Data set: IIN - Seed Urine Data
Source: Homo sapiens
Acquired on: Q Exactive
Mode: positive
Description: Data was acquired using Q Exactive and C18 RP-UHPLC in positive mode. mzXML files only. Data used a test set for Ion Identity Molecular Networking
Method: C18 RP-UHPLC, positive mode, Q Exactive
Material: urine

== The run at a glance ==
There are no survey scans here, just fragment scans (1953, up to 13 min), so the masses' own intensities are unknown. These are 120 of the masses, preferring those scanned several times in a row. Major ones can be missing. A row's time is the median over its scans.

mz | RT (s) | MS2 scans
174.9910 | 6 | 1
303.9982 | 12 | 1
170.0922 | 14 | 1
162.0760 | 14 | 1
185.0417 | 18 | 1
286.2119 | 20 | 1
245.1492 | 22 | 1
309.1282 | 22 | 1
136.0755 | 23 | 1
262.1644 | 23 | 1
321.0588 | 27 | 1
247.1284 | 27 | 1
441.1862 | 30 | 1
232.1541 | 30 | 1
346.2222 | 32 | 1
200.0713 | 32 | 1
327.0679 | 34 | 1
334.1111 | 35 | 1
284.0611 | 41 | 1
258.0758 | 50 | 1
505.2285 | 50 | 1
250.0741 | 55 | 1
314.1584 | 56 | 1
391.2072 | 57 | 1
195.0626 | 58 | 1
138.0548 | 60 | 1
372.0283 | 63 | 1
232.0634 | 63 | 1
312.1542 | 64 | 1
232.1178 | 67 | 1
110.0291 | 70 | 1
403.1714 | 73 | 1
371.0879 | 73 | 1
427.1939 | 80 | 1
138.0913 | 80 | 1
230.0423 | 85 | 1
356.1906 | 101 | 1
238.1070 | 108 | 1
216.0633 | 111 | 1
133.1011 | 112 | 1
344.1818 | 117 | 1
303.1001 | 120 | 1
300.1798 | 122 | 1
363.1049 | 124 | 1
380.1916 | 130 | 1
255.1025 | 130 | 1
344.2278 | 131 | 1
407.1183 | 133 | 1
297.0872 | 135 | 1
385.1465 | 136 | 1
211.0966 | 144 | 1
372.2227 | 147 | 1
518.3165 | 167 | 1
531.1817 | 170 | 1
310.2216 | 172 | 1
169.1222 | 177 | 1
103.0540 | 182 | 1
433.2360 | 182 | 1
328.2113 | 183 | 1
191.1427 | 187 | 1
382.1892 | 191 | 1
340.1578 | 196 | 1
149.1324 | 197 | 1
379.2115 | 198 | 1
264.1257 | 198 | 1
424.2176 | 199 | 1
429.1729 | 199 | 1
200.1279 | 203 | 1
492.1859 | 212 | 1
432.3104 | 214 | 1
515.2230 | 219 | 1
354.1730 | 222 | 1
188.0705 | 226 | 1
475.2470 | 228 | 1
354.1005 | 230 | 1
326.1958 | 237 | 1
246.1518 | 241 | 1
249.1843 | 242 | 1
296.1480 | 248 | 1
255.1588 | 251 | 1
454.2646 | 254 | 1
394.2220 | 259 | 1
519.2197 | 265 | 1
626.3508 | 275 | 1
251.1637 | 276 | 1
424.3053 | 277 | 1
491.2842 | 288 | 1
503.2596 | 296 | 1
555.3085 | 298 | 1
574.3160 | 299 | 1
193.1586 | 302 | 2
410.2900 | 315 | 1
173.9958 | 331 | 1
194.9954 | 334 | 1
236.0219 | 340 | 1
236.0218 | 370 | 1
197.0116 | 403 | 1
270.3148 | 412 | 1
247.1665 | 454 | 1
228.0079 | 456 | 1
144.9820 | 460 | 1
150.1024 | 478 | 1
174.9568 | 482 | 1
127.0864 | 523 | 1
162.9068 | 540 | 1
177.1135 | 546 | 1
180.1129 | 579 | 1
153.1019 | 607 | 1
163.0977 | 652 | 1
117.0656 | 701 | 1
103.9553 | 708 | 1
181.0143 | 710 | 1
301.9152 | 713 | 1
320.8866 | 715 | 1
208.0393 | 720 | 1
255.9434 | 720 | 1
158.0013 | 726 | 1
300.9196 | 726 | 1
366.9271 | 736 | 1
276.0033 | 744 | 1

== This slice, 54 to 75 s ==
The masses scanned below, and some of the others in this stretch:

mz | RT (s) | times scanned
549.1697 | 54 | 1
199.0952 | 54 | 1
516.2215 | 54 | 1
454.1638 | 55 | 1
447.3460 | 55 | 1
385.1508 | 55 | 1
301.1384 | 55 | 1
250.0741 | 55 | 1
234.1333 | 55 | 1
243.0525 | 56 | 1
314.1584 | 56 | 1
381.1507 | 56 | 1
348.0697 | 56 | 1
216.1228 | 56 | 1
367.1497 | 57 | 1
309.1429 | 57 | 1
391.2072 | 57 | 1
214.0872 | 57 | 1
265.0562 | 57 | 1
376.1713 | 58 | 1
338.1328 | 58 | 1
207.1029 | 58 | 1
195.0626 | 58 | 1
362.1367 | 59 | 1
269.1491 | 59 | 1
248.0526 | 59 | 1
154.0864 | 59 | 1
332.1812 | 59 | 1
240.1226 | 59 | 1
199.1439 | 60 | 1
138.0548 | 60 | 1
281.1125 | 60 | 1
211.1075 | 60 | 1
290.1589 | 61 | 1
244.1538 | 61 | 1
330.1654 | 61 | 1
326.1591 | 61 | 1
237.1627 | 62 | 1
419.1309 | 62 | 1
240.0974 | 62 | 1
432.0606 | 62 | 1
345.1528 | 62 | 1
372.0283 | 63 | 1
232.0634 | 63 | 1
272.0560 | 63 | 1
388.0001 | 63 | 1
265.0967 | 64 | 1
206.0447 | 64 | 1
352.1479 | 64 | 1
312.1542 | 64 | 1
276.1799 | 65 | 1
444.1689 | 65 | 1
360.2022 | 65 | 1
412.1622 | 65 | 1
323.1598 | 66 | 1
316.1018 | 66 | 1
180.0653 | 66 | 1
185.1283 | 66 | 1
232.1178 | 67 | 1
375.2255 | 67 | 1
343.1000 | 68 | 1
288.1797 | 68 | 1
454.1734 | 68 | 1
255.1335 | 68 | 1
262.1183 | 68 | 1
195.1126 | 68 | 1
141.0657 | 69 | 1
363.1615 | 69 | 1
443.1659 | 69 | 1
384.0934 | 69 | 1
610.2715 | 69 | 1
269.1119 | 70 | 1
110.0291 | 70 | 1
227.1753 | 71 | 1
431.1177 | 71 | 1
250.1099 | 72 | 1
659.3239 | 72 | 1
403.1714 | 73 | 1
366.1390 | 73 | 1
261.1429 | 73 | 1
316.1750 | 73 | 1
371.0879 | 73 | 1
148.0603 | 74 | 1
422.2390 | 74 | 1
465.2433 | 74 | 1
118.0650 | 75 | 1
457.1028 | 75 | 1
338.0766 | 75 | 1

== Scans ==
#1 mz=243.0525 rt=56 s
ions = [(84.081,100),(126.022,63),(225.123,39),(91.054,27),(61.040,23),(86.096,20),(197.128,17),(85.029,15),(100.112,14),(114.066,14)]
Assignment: Ion formula probably C11H12KN2O2+. Another ion of the same compound would help confirm this. Estimated probability 0.52.
Annotated peaks:
  m/z 84.081 C5H10N+
  m/z 85.029 C4H5O2+
  m/z 91.054 C7H7+

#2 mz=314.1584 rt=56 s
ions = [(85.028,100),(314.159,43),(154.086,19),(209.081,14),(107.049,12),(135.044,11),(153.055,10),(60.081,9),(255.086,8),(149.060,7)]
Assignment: C15H24NO6+; most likely C15H23NO6 as [M+H]+. No structure assigned. Estimated probability 0.91.
Annotated peaks:
  m/z 60.081 C3H10N+
  m/z 85.028 C4H5O2+
  m/z 107.049 C7H7O+
  m/z 135.044 C8H7O2+
  m/z 149.060 C9H9O2+
  m/z 153.055 C8H9O3+
  m/z 154.086 C8H12NO2+
  m/z 209.081 C11H13O4+
  m/z 255.086 C12H15O6+ loss of C3H9N
  m/z 314.159 C15H24NO6+ (precursor)

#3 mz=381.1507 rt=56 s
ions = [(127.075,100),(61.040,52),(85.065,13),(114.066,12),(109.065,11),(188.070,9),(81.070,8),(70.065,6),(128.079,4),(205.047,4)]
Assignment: Small ions: 127.075 C7H11O2+, 114.066 C4H8N3O+, 109.065 C7H9O+, 85.065 C5H9O+, 81.070 C6H9+, 70.065 C4H8N+. Candidate ion formulas, none certain: C15H21N6O6+ 0.09.

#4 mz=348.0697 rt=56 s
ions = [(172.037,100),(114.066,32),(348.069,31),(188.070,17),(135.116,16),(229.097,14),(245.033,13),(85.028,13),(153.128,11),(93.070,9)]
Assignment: Ion formula probably C14H15NNaO8+. This scan alone may not settle the call. Estimated probability 0.69.
Annotated peaks:
  m/z 85.028 C4H5O2+
  m/z 93.070 C7H9+
  m/z 172.037 C8H7NNaO2+
  m/z 188.070 C11H10NO2+
  m/z 245.033 C12H7NO5+•
  m/z 348.069 C14H15NNaO8+ (precursor)

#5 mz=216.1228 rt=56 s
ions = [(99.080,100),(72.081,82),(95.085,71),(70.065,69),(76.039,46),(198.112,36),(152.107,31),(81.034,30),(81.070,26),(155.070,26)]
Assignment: The ion is C10H18NO4+. Estimated probability 1.00.
Annotated peaks:
  m/z 70.065 C4H8N+
  m/z 72.081 C4H10N+
  m/z 76.039 C2H6NO2+
  m/z 81.034 C5H5O+
  m/z 81.070 C6H9+
  m/z 95.085 C7H11+
  m/z 99.080 C6H11O+
  m/z 152.107 C9H14NO+ loss of CH2O2 + H2O
  m/z 155.070 C8H11O3+ loss of C2H7NO
  m/z 198.112 C10H16NO3+ loss of H2O

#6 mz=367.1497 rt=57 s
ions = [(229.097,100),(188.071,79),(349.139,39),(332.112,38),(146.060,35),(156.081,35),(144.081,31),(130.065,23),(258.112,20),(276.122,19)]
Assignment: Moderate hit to 1-beta-D-Glucopyranosyl-L-tryptophan, NC(Cc1cn(C2OC(CO)C(O)C(O)C2O)c2ccccc12)C(=O)O; C17H22N2O7 as [M+H]+. The formula is firmer than the structure.
Annotated peaks:
  m/z 130.065 C9H8N+
  m/z 144.081 C10H10N+
  m/z 146.060 C9H8NO+
  m/z 156.081 C11H10N+
  m/z 188.071 C11H10NO2+
  m/z 229.097 C13H13N2O2+
  m/z 258.112 C15H16NO3+
  m/z 276.122 C15H18NO4+ loss of C2H5NO3
  m/z 332.112 C17H18NO6+ loss of H2O + NH3

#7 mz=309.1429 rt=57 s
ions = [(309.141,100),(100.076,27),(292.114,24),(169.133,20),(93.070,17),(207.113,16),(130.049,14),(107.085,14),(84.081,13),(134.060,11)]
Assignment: C13H22N2NaO5+; most likely C13H22N2O5 as [M+Na]+. No structure assigned. Estimated probability 0.73.
Annotated peaks:
  m/z 84.081 C5H10N+
  m/z 93.070 C7H9+
  m/z 100.076 C5H10NO+
  m/z 107.085 C8H11+
  m/z 130.049 C5H8NO3+
  m/z 134.060 C8H8NO+
  m/z 169.133 C9H17N2O+
  m/z 207.113 C11H15N2O2+
  m/z 309.141 C13H22N2NaO5+ (precursor)

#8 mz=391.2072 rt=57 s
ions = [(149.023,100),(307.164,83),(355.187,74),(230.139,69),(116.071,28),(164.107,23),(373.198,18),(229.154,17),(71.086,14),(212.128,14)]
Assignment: Ion formula probably C17H31N2O8+. This spectrum alone may not be enough to confirm it. Estimated probability 0.59.
Annotated peaks:
  m/z 71.086 C5H11+
  m/z 116.071 C5H10NO2+
  m/z 149.023 C8H5O3+
  m/z 164.107 C10H14NO+
  m/z 212.128 C11H18NO3+
  m/z 229.154 C11H21N2O3+
  m/z 230.139 C11H20NO4+
  m/z 307.164 C16H23N2O4+
  m/z 355.187 C17H27N2O6+ loss of 2 H2O
  m/z 373.198 C17H29N2O7+ loss of H2O

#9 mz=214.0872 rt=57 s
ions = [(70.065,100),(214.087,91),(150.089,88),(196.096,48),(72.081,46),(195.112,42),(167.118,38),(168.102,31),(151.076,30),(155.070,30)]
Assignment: The ion is C8H17NNaO2S+. Another ion of the same compound would help confirm this.

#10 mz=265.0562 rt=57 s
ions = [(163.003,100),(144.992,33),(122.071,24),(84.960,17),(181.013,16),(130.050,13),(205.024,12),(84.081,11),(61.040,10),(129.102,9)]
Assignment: Small ions: 130.050 C5H8NO3+, 122.071 C6H8N3+.

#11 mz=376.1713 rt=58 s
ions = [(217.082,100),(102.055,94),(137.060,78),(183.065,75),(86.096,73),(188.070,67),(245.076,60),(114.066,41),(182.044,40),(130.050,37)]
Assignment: Tentatively Leu-Asp-Glu, CC(C)CC(N)C(=O)NC(CC(=O)O)C(=O)NC(CCC(=O)O)C(=O)O or a related isomer (C15H25N3O8, [M+H]+). Estimated probability 0.51.
Annotated peaks:
  m/z 86.096 C5H12N+
  m/z 102.055 C4H8NO2+
  m/z 114.066 C4H8N3O+
  m/z 130.050 C5H8NO3+
  m/z 137.060 C8H9O2+
  m/z 182.044 C8H8NO4+
  m/z 183.065 C9H11O4+
  m/z 188.070 C11H10NO2+
  m/z 217.082 C8H13N2O5+
  m/z 245.076 C9H13N2O6+

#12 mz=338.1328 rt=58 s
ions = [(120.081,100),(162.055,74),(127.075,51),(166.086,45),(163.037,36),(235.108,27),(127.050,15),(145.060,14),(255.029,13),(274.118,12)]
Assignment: Tentatively Asp-Gly-Phe, NC(CC(=O)O)C(=O)NCC(=O)NC(Cc1ccccc1)C(=O)O or a related isomer (C15H19N3O6, [M+H]+). Estimated probability 0.51.
Structure candidates for C15H19N3O6 [M+H]+, most likely first:
  0.22 Asp-Gly-Phe, NC(CC(=O)O)C(=O)NCC(=O)NC(Cc1ccccc1)C(=O)O
  0.78 other
Annotated peaks:
  m/z 120.081 C8H10N+
  m/z 127.050 C5H7N2O2+
  m/z 127.075 C7H11O2+
  m/z 145.060 C5H9N2O3+
  m/z 162.055 C9H8NO2+
  m/z 166.086 C9H12NO2+
  m/z 235.108 C12H15N2O3+
  m/z 274.118 C14H16N3O3+ loss of CH2O2 + H2O

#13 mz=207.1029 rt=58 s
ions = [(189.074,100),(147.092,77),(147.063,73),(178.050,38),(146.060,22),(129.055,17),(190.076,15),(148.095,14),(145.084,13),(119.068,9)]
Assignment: Small ions: 129.055 C6H9O3+.

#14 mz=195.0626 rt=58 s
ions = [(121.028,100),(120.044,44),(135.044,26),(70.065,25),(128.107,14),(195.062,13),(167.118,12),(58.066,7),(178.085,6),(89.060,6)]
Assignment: Small ions: 89.060 C4H9O2+, 58.066 C3H8N+.

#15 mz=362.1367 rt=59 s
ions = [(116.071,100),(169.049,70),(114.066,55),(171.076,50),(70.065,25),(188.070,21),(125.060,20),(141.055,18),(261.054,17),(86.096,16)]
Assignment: Tentatively Asp-Met-Pro, CSCCC(NC(=O)C(N)CC(=O)O)C(=O)N1CCCC1C(=O)O or a related isomer (C14H23N3O6S, [M+H]+). Estimated probability 0.52.
Annotated peaks:
  m/z 70.065 C4H8N+
  m/z 86.096 C5H12N+
  m/z 114.066 C4H8N3O+
  m/z 116.071 C5H10NO2+
  m/z 125.060 C7H9O2+
  m/z 141.055 C7H9O3+
  m/z 169.049 C8H9O4+
  m/z 171.076 C7H11N2O3+
  m/z 188.070 C11H10NO2+
  m/z 261.054 C9H13N2O5S+

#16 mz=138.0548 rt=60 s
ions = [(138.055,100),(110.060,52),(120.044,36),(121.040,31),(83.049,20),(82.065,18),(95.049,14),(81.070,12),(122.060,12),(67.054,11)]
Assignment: The ion is C7H8NO2+. Estimated probability 0.98.
Annotated peaks:
  m/z 67.054 C5H7+ loss of C2HNO2
  m/z 82.065 C5H8N+ loss of C2O2
  m/z 83.049 C5H7O+ loss of C2HNO
  m/z 95.049 C6H7O+ loss of HNCO
  m/z 110.060 C6H8NO+ loss of CO
  m/z 120.044 C7H6NO+ loss of H2O
  m/z 138.055 C7H8NO2+ (precursor)

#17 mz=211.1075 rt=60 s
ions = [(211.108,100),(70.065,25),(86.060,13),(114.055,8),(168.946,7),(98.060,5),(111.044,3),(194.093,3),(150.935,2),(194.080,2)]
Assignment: The ion is C10H15N2O3+. Estimated probability 1.00.
Annotated peaks:
  m/z 70.065 C4H8N+
  m/z 86.060 C4H8NO+
  m/z 98.060 C5H8NO+
  m/z 111.044 C6H7O2+
  m/z 114.055 C5H8NO2+ loss of C5H7NO
  m/z 211.108 C10H15N2O3+ (precursor)

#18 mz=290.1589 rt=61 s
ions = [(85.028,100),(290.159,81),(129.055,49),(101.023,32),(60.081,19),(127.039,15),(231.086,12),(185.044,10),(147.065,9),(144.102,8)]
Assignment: [M+H]+ of CAR 6:1;O2, C13H23NO6 (rule-based lipid annotation).
Annotated peaks:
  m/z 60.081 C3H10N+
  m/z 85.028 C4H5O2+
  m/z 101.023 C4H5O3+
  m/z 127.039 C6H7O3+
  m/z 129.055 C6H9O3+
  m/z 144.102 C7H14NO2+
  m/z 147.065 C6H11O4+
  m/z 231.086 C10H15O6+ loss of C3H9N
  m/z 290.159 C13H24NO6+ (precursor)

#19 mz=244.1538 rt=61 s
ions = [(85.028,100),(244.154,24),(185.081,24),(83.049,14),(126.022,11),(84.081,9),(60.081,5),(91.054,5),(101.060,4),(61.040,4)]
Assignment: Lipid CAR 5:1 (C12H22NO4, [M]+), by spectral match.
Annotated peaks:
  m/z 60.081 C3H10N+
  m/z 83.049 C5H7O+
  m/z 84.081 C5H10N+
  m/z 85.028 C4H5O2+
  m/z 101.060 C5H9O2+
  m/z 185.081 C9H13O4+ loss of C3H9N
  m/z 244.154 C12H22NO4+ (precursor)

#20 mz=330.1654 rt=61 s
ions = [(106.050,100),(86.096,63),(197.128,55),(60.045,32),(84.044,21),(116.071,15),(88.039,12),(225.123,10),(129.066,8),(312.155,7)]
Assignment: The ion is C14H24N3O6+. Estimated probability 0.97.
Annotated peaks:
  m/z 60.045 C2H6NO+
  m/z 84.044 C4H6NO+
  m/z 86.096 C5H12N+
  m/z 88.039 C3H6NO2+
  m/z 106.050 C3H8NO3+
  m/z 116.071 C5H10NO2+
  m/z 129.066 C5H9N2O2+
  m/z 197.128 C10H17N2O2+
  m/z 225.123 C11H17N2O3+
  m/z 312.155 C14H22N3O5+ loss of H2O

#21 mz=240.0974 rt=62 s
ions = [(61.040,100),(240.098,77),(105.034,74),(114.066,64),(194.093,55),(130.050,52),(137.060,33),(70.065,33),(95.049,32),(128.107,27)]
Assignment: Ion formula probably C10H14N3O4+. Estimated probability 0.84.
Annotated peaks:
  m/z 70.065 C4H8N+
  m/z 95.049 C6H7O+
  m/z 105.034 C7H5O+
  m/z 114.066 C4H8N3O+
  m/z 128.107 C7H14NO+
  m/z 130.050 C5H8NO3+
  m/z 137.060 C8H9O2+
  m/z 194.093 C9H12N3O2+ loss of CH2O2
  m/z 240.098 C10H14N3O4+ (precursor)

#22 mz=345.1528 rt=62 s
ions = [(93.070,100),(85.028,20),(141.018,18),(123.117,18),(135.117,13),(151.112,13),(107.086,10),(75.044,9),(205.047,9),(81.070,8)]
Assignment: Ion formula probably C16H25O8+. Estimated probability 0.83.
Annotated peaks:
  m/z 75.044 C3H7O2+
  m/z 81.070 C6H9+
  m/z 85.028 C4H5O2+
  m/z 93.070 C7H9+
  m/z 107.086 C8H11+
  m/z 123.117 C9H15+
  m/z 135.117 C10H15+
  m/z 141.018 C6H5O4+
  m/z 151.112 C10H15O+

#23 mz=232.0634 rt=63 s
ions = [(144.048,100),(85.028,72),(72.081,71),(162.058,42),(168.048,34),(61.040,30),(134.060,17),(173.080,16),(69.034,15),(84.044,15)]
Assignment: The ion is C9H14NO4S+. Estimated probability 0.93.
Structure candidates for C9H15NO5S [M+H-H2O]+, most likely first:
  0.07 CC(=O)NC(CSCC(C)C(=O)O)C(=O)O
  0.03 CC(=O)NC(CSCCCC(=O)O)C(=O)O (in silico)
  0.90 other
Annotated peaks:
  m/z 69.034 C4H5O+
  m/z 72.081 C4H10N+
  m/z 84.044 C4H6NO+
  m/z 85.028 C4H5O2+
  m/z 134.060 C8H8NO+
  m/z 144.048 C6H10NOS+ loss of C3H4O3
  m/z 162.058 C6H12NO2S+ loss of C3H2O2
  m/z 168.048 C8H10NOS+ loss of CH2O2 + H2O
  m/z 173.080 C8H13O4+ loss of CHNS

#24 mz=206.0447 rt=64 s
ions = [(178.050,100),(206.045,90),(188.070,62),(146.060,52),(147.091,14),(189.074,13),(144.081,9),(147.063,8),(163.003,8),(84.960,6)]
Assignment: C10H8NO4+; most likely C10H7NO4 as [M+H]+. No structure assigned. Estimated probability 0.97.
Structure candidates for C10H7NO4 [M+H]+, most likely first:
  0.22 xanthurenic acid, O=C(O)c1cc(O)c2cccc(O)c2n1
  0.04 6-hydroxykynurenic acid, O=C(O)c1cc(=O)c2cc(O)ccc2[nH]1
  0.74 other
Annotated peaks:
  m/z 178.050 C9H8NO3+ loss of CO
  m/z 206.045 C10H8NO4+ (precursor)

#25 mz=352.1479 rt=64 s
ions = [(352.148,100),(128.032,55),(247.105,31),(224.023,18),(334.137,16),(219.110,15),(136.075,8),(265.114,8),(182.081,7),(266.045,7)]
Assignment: C14H23N3NaO6+; most likely C14H23N3O6 as [M+Na]+. No structure assigned. Estimated probability 0.93.
Annotated peaks:
  m/z 128.032 C3H7NNaO3+
  m/z 136.075 C8H10NO+
  m/z 182.081 C9H12NO3+
  m/z 219.110 C10H16N2NaO2+
  m/z 247.105 C11H16N2NaO3+
  m/z 334.137 C14H21N3NaO5+ loss of H2O
  m/z 352.148 C14H23N3NaO6+ (precursor)

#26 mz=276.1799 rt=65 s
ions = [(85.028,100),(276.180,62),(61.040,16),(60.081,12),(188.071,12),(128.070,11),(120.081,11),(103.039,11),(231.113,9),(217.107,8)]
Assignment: [M+H]+ of CAR 6:0;O, C13H25NO5 (rule-based lipid annotation).
Annotated peaks:
  m/z 60.081 C3H10N+
  m/z 85.028 C4H5O2+
  m/z 103.039 C4H7O3+
  m/z 120.081 C8H10N+
  m/z 128.070 C6H10NO2+
  m/z 217.107 C10H17O5+ loss of C3H9N
  m/z 276.180 C13H26NO5+ (precursor)

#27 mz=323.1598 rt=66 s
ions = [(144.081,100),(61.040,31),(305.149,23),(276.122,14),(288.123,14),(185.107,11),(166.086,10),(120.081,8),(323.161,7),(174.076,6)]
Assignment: C16H23N2O5+; most likely C16H22N2O5 as [M+H]+. No structure assigned. Estimated probability 0.96.
Annotated peaks:
  m/z 120.081 C8H10N+
  m/z 144.081 C10H10N+
  m/z 166.086 C9H12NO2+
  m/z 174.076 C7H12NO4+
  m/z 185.107 C12H13N2+
  m/z 276.122 C15H18NO4+ loss of CH5NO
  m/z 288.123 C16H18NO4+ loss of H2O + NH3
  m/z 305.149 C16H21N2O4+ loss of H2O
  m/z 323.161 C16H23N2O5+ (precursor)

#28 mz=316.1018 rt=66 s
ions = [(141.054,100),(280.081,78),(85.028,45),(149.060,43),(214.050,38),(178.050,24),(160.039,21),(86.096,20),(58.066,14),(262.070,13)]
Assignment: C13H18NO8+; most likely C13H17NO8 as [M+H]+. No structure assigned. Estimated probability 0.98.
Structure candidates for C13H17NO8 [M+H]+, most likely first:
  0.08 O=C(O)c1cc(NC2OC(CO)C(O)C(O)C2O)ccc1O
  0.03 O=C(O)c1cccc(O)c1NCC1(O)OC(CO)C(O)C1O (in silico)
  0.89 other
Annotated peaks:
  m/z 58.066 C3H8N+
  m/z 85.028 C4H5O2+
  m/z 86.096 C5H12N+
  m/z 141.054 C7H9O3+
  m/z 149.060 C9H9O2+
  m/z 160.039 C9H6NO2+
  m/z 178.050 C9H8NO3+
  m/z 214.050 C12H8NO3+
  m/z 262.070 C13H12NO5+ loss of 3 H2O
  m/z 280.081 C13H14NO6+ loss of 2 H2O

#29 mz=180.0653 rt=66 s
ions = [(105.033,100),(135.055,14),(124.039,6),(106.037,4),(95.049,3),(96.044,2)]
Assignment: The ion is C9H10NO3+. Estimated probability 1.00. Likely class: Benzene and substituted derivatives.
Annotated peaks:
  m/z 105.033 C7H5O+ loss of C2H5NO2
  m/z 124.039 C6H6NO2+ loss of C3H4O

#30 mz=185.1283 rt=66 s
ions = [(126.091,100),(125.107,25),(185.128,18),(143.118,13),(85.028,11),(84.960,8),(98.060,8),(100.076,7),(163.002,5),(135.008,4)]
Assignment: The ion is C9H17N2O2+. Estimated probability 1.00.
Annotated peaks:
  m/z 85.028 C4H5O2+
  m/z 98.060 C5H8NO+ loss of C4H9NO
  m/z 100.076 C5H10NO+ loss of C4H7NO
  m/z 125.107 C7H13N2+ loss of C2H4O2
  m/z 126.091 C7H12NO+ loss of C2H5NO
  m/z 143.118 C7H15N2O+ loss of C2H2O
  m/z 185.128 C9H17N2O2+ (precursor)

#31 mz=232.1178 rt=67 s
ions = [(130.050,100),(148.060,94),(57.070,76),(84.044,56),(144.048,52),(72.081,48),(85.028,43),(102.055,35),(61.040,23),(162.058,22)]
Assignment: C10H18NO5+; most likely C10H17NO5 as [M+H]+. No structure assigned. Estimated probability 0.99.
Structure candidates for C10H17NO5 [M+H]+, most likely first:
  0.19 CC(C)CC(=O)NC(CCC(=O)O)C(=O)O
  0.10 2-(2-methylbutanoylamino)pentanedioic acid, CCC(C)C(=O)NC(CCC(=O)O)C(=O)O
  0.71 other
Annotated peaks:
  m/z 57.070 C4H9+
  m/z 72.081 C4H10N+
  m/z 84.044 C4H6NO+
  m/z 85.028 C4H5O2+
  m/z 102.055 C4H8NO2+
  m/z 130.050 C5H8NO3+
  m/z 148.060 C5H10NO4+ loss of C5H8O

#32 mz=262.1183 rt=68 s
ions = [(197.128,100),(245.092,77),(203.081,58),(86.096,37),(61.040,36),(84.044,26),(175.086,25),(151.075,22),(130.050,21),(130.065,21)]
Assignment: The ion is C13H16N3O3+. Estimated probability 0.98.
Annotated peaks:
  m/z 84.044 C4H6NO+
  m/z 86.096 C5H12N+
  m/z 130.050 C5H8NO3+
  m/z 130.065 C9H8N+
  m/z 151.075 C9H11O2+
  m/z 175.086 C10H11N2O+ loss of C3H5NO2
  m/z 203.081 C11H11N2O2+ loss of C2H5NO
  m/z 245.092 C13H13N2O3+ loss of NH3

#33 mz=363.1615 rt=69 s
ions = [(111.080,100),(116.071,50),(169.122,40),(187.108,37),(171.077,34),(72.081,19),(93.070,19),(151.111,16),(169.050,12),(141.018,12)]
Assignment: Small ions: 169.122 C10H17O2+, 116.071 C5H10NO2+, 111.080 C7H11O+, 93.070 C7H9+, 72.081 C4H10N+.

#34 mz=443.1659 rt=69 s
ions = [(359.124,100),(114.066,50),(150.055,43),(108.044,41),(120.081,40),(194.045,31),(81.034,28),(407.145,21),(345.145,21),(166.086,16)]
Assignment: Mass differences fit 2 H2O to 407.145. Small ions: 120.081 C8H10N+, 114.066 C4H8N3O+, 108.044 C6H6NO+, 81.034 C5H5O+. Commonly read as 120.081 (phenylalanine immonium), though other structures fit.

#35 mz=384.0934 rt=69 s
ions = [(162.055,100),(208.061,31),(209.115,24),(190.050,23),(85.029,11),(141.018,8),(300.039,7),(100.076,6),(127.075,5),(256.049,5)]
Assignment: C16H18NO10+; most likely C16H17NO10 as [M+H]+. No structure assigned. Estimated probability 0.95.
Annotated peaks:
  m/z 85.029 C4H5O2+
  m/z 100.076 C5H10NO+
  m/z 127.075 C7H11O2+
  m/z 141.018 C6H5O4+
  m/z 162.055 C9H8NO2+
  m/z 190.050 C10H8NO3+
  m/z 208.061 C10H10NO4+

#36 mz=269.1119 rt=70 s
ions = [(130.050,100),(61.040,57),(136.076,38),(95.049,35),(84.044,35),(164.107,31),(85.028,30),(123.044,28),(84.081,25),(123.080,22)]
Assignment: C12H17N2O5+; most likely C12H16N2O5 as [M+H]+. No structure assigned. Estimated probability 0.96.
Annotated peaks:
  m/z 84.044 C4H6NO+
  m/z 84.081 C5H10N+
  m/z 85.028 C4H5O2+
  m/z 95.049 C6H7O+
  m/z 123.044 C7H7O2+
  m/z 123.080 C8H11O+
  m/z 130.050 C5H8NO3+
  m/z 136.076 C8H10NO+
  m/z 164.107 C10H14NO+

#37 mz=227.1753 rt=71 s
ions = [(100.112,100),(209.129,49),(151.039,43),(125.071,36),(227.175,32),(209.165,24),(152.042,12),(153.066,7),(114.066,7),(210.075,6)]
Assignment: C12H23N2O2+; most likely C12H22N2O2 as [M+H]+. No structure assigned. Estimated probability 0.73.
Structure candidates for C12H22N2O2 [M+H]+, most likely first:
  0.25 1,8-diazacyclotetradecane-2,7-dione, O=C1CCCCC(=O)NCCCCCCN1
  0.75 other
Annotated peaks:
  m/z 100.112 C6H14N+
  m/z 125.071 C6H9N2O+
  m/z 209.165 C12H21N2O+ loss of H2O
  m/z 227.175 C12H23N2O2+ (precursor)

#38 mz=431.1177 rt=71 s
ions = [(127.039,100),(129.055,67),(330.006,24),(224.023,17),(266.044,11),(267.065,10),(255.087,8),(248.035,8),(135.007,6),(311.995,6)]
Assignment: Ion formula probably C18H23O12+. Estimated probability 0.74.
Annotated peaks:
  m/z 127.039 C6H7O3+
  m/z 129.055 C6H9O3+
  m/z 255.087 C12H15O6+
  m/z 267.065 C16H11O4+

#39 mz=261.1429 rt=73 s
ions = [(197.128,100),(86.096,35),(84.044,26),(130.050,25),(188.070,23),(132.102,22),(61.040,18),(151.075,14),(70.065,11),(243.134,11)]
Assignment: Ion formula probably C11H21N2O5+. This scan alone may not settle the call. Estimated probability 0.68.
Structure candidates for C11H20N2O5 [M+H]+, most likely first:
  0.21 gamma-Glu-Ile, CCC(C)C(NC(=O)CCC(N)C(=O)O)C(=O)O
  0.07 gamma-Glutamylleucine, CC(C)CC(NC(=O)CCC(N)C(=O)O)C(=O)O
  0.72 other
Annotated peaks:
  m/z 70.065 C4H8N+
  m/z 84.044 C4H6NO+
  m/z 86.096 C5H12N+
  m/z 130.050 C5H8NO3+
  m/z 132.102 C6H14NO2+
  m/z 151.075 C9H11O2+
  m/z 197.128 C10H17N2O2+ loss of CH2O2 + H2O
  m/z 243.134 C11H19N2O4+ loss of H2O

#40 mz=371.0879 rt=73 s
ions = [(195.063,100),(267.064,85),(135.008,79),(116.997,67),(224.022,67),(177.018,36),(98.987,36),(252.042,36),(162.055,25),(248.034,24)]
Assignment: Unknown.

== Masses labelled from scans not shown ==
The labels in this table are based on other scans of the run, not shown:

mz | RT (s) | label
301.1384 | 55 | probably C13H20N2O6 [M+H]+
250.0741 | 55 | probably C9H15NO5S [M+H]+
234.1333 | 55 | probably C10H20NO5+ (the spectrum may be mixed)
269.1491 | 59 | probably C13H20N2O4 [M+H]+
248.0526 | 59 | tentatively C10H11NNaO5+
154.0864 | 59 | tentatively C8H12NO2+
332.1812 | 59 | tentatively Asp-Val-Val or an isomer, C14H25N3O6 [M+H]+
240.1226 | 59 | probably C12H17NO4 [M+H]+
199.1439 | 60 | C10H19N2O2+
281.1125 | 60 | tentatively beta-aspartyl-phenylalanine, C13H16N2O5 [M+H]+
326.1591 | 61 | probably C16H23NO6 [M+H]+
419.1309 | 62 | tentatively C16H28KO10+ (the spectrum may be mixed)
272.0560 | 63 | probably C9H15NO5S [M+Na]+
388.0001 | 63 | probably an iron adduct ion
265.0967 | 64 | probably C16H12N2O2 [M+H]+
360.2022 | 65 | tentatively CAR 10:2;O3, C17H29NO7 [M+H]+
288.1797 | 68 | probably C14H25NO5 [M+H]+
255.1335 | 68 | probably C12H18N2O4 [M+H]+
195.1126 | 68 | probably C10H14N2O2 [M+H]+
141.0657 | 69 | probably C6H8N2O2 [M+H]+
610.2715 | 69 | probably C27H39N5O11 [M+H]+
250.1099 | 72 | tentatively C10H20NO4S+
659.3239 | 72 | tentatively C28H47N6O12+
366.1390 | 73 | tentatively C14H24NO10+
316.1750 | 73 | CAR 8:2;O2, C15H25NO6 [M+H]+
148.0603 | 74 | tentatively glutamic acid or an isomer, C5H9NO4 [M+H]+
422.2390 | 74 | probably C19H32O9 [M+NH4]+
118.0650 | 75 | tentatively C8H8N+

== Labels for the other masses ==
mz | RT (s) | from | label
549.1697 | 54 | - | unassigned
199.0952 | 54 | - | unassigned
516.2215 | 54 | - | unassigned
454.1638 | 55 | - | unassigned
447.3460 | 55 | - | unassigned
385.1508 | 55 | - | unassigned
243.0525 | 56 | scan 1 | tentatively C11H12KN2O2+
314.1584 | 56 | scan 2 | probably C15H23NO6 [M+H]+
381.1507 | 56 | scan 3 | unassigned
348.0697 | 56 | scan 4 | tentatively C14H15NNaO8+
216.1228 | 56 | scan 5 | C10H18NO4+
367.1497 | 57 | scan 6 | tentatively 1-beta-D-Glucopyranosyl-L-tryptophan or an isomer, C17H22N2O7 [M+H]+
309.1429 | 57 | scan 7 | probably C13H22N2O5 [M+Na]+
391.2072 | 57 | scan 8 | tentatively C17H31N2O8+
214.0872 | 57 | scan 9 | probably C8H17NNaO2S+
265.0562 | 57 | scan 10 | unassigned
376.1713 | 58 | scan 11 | tentatively Leu-Asp-Glu or an isomer, C15H25N3O8 [M+H]+
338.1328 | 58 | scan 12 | tentatively Asp-Gly-Phe or an isomer, C15H19N3O6 [M+H]+
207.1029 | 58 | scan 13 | unassigned
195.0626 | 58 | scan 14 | unassigned
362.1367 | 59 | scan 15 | tentatively Asp-Met-Pro or an isomer, C14H23N3O6S [M+H]+
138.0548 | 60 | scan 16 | C7H8NO2+
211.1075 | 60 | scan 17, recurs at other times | C10H15N2O3+ (perhaps background, or a peak's tail)
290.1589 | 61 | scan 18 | CAR 6:1;O2, C13H23NO6 [M+H]+
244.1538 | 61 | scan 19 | putatively CAR 5:1, C12H22NO4 [M]+
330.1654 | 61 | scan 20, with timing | probably [M+H]+ of the molecule that gives 352.1479 (C14H23N3O6)
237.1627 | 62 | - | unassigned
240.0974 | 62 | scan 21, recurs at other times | tentatively C10H14N3O4+ (perhaps background, or a peak's tail)
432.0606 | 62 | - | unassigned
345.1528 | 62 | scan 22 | tentatively C16H25O8+
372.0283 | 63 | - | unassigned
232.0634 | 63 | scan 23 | C9H14NO4S+
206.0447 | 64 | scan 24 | probably C10H7NO4 [M+H]+
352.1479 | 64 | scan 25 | probably C14H23N3O6 [M+Na]+
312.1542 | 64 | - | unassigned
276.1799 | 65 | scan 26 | CAR 6:0;O, C13H25NO5 [M+H]+
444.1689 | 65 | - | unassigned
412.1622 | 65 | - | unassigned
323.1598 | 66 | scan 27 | probably C16H22N2O5 [M+H]+
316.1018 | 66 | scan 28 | probably C13H17NO8 [M+H]+
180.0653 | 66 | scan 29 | C9H10NO3+
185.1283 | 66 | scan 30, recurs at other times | C9H17N2O2+ (perhaps background, or a peak's tail)
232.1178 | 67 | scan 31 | probably C10H17NO5 [M+H]+
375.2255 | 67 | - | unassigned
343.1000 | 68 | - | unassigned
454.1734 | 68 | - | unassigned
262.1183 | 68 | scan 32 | C13H16N3O3+
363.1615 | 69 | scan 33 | unassigned
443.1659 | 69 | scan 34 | unassigned
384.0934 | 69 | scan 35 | probably C16H17NO10 [M+H]+
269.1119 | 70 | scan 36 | probably C12H16N2O5 [M+H]+
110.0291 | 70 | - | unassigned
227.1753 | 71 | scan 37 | probably C12H22N2O2 [M+H]+
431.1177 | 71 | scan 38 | tentatively C18H23O12+
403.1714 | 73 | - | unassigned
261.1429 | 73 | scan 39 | tentatively C11H21N2O5+
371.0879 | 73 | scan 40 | unassigned
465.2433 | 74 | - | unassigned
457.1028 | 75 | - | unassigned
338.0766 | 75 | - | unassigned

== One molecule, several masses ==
- At 64 s, 2 masses probably come from one molecule, C14H23N3O6: 352.1479 [M+Na]+ and 330.1654 [M+H]+.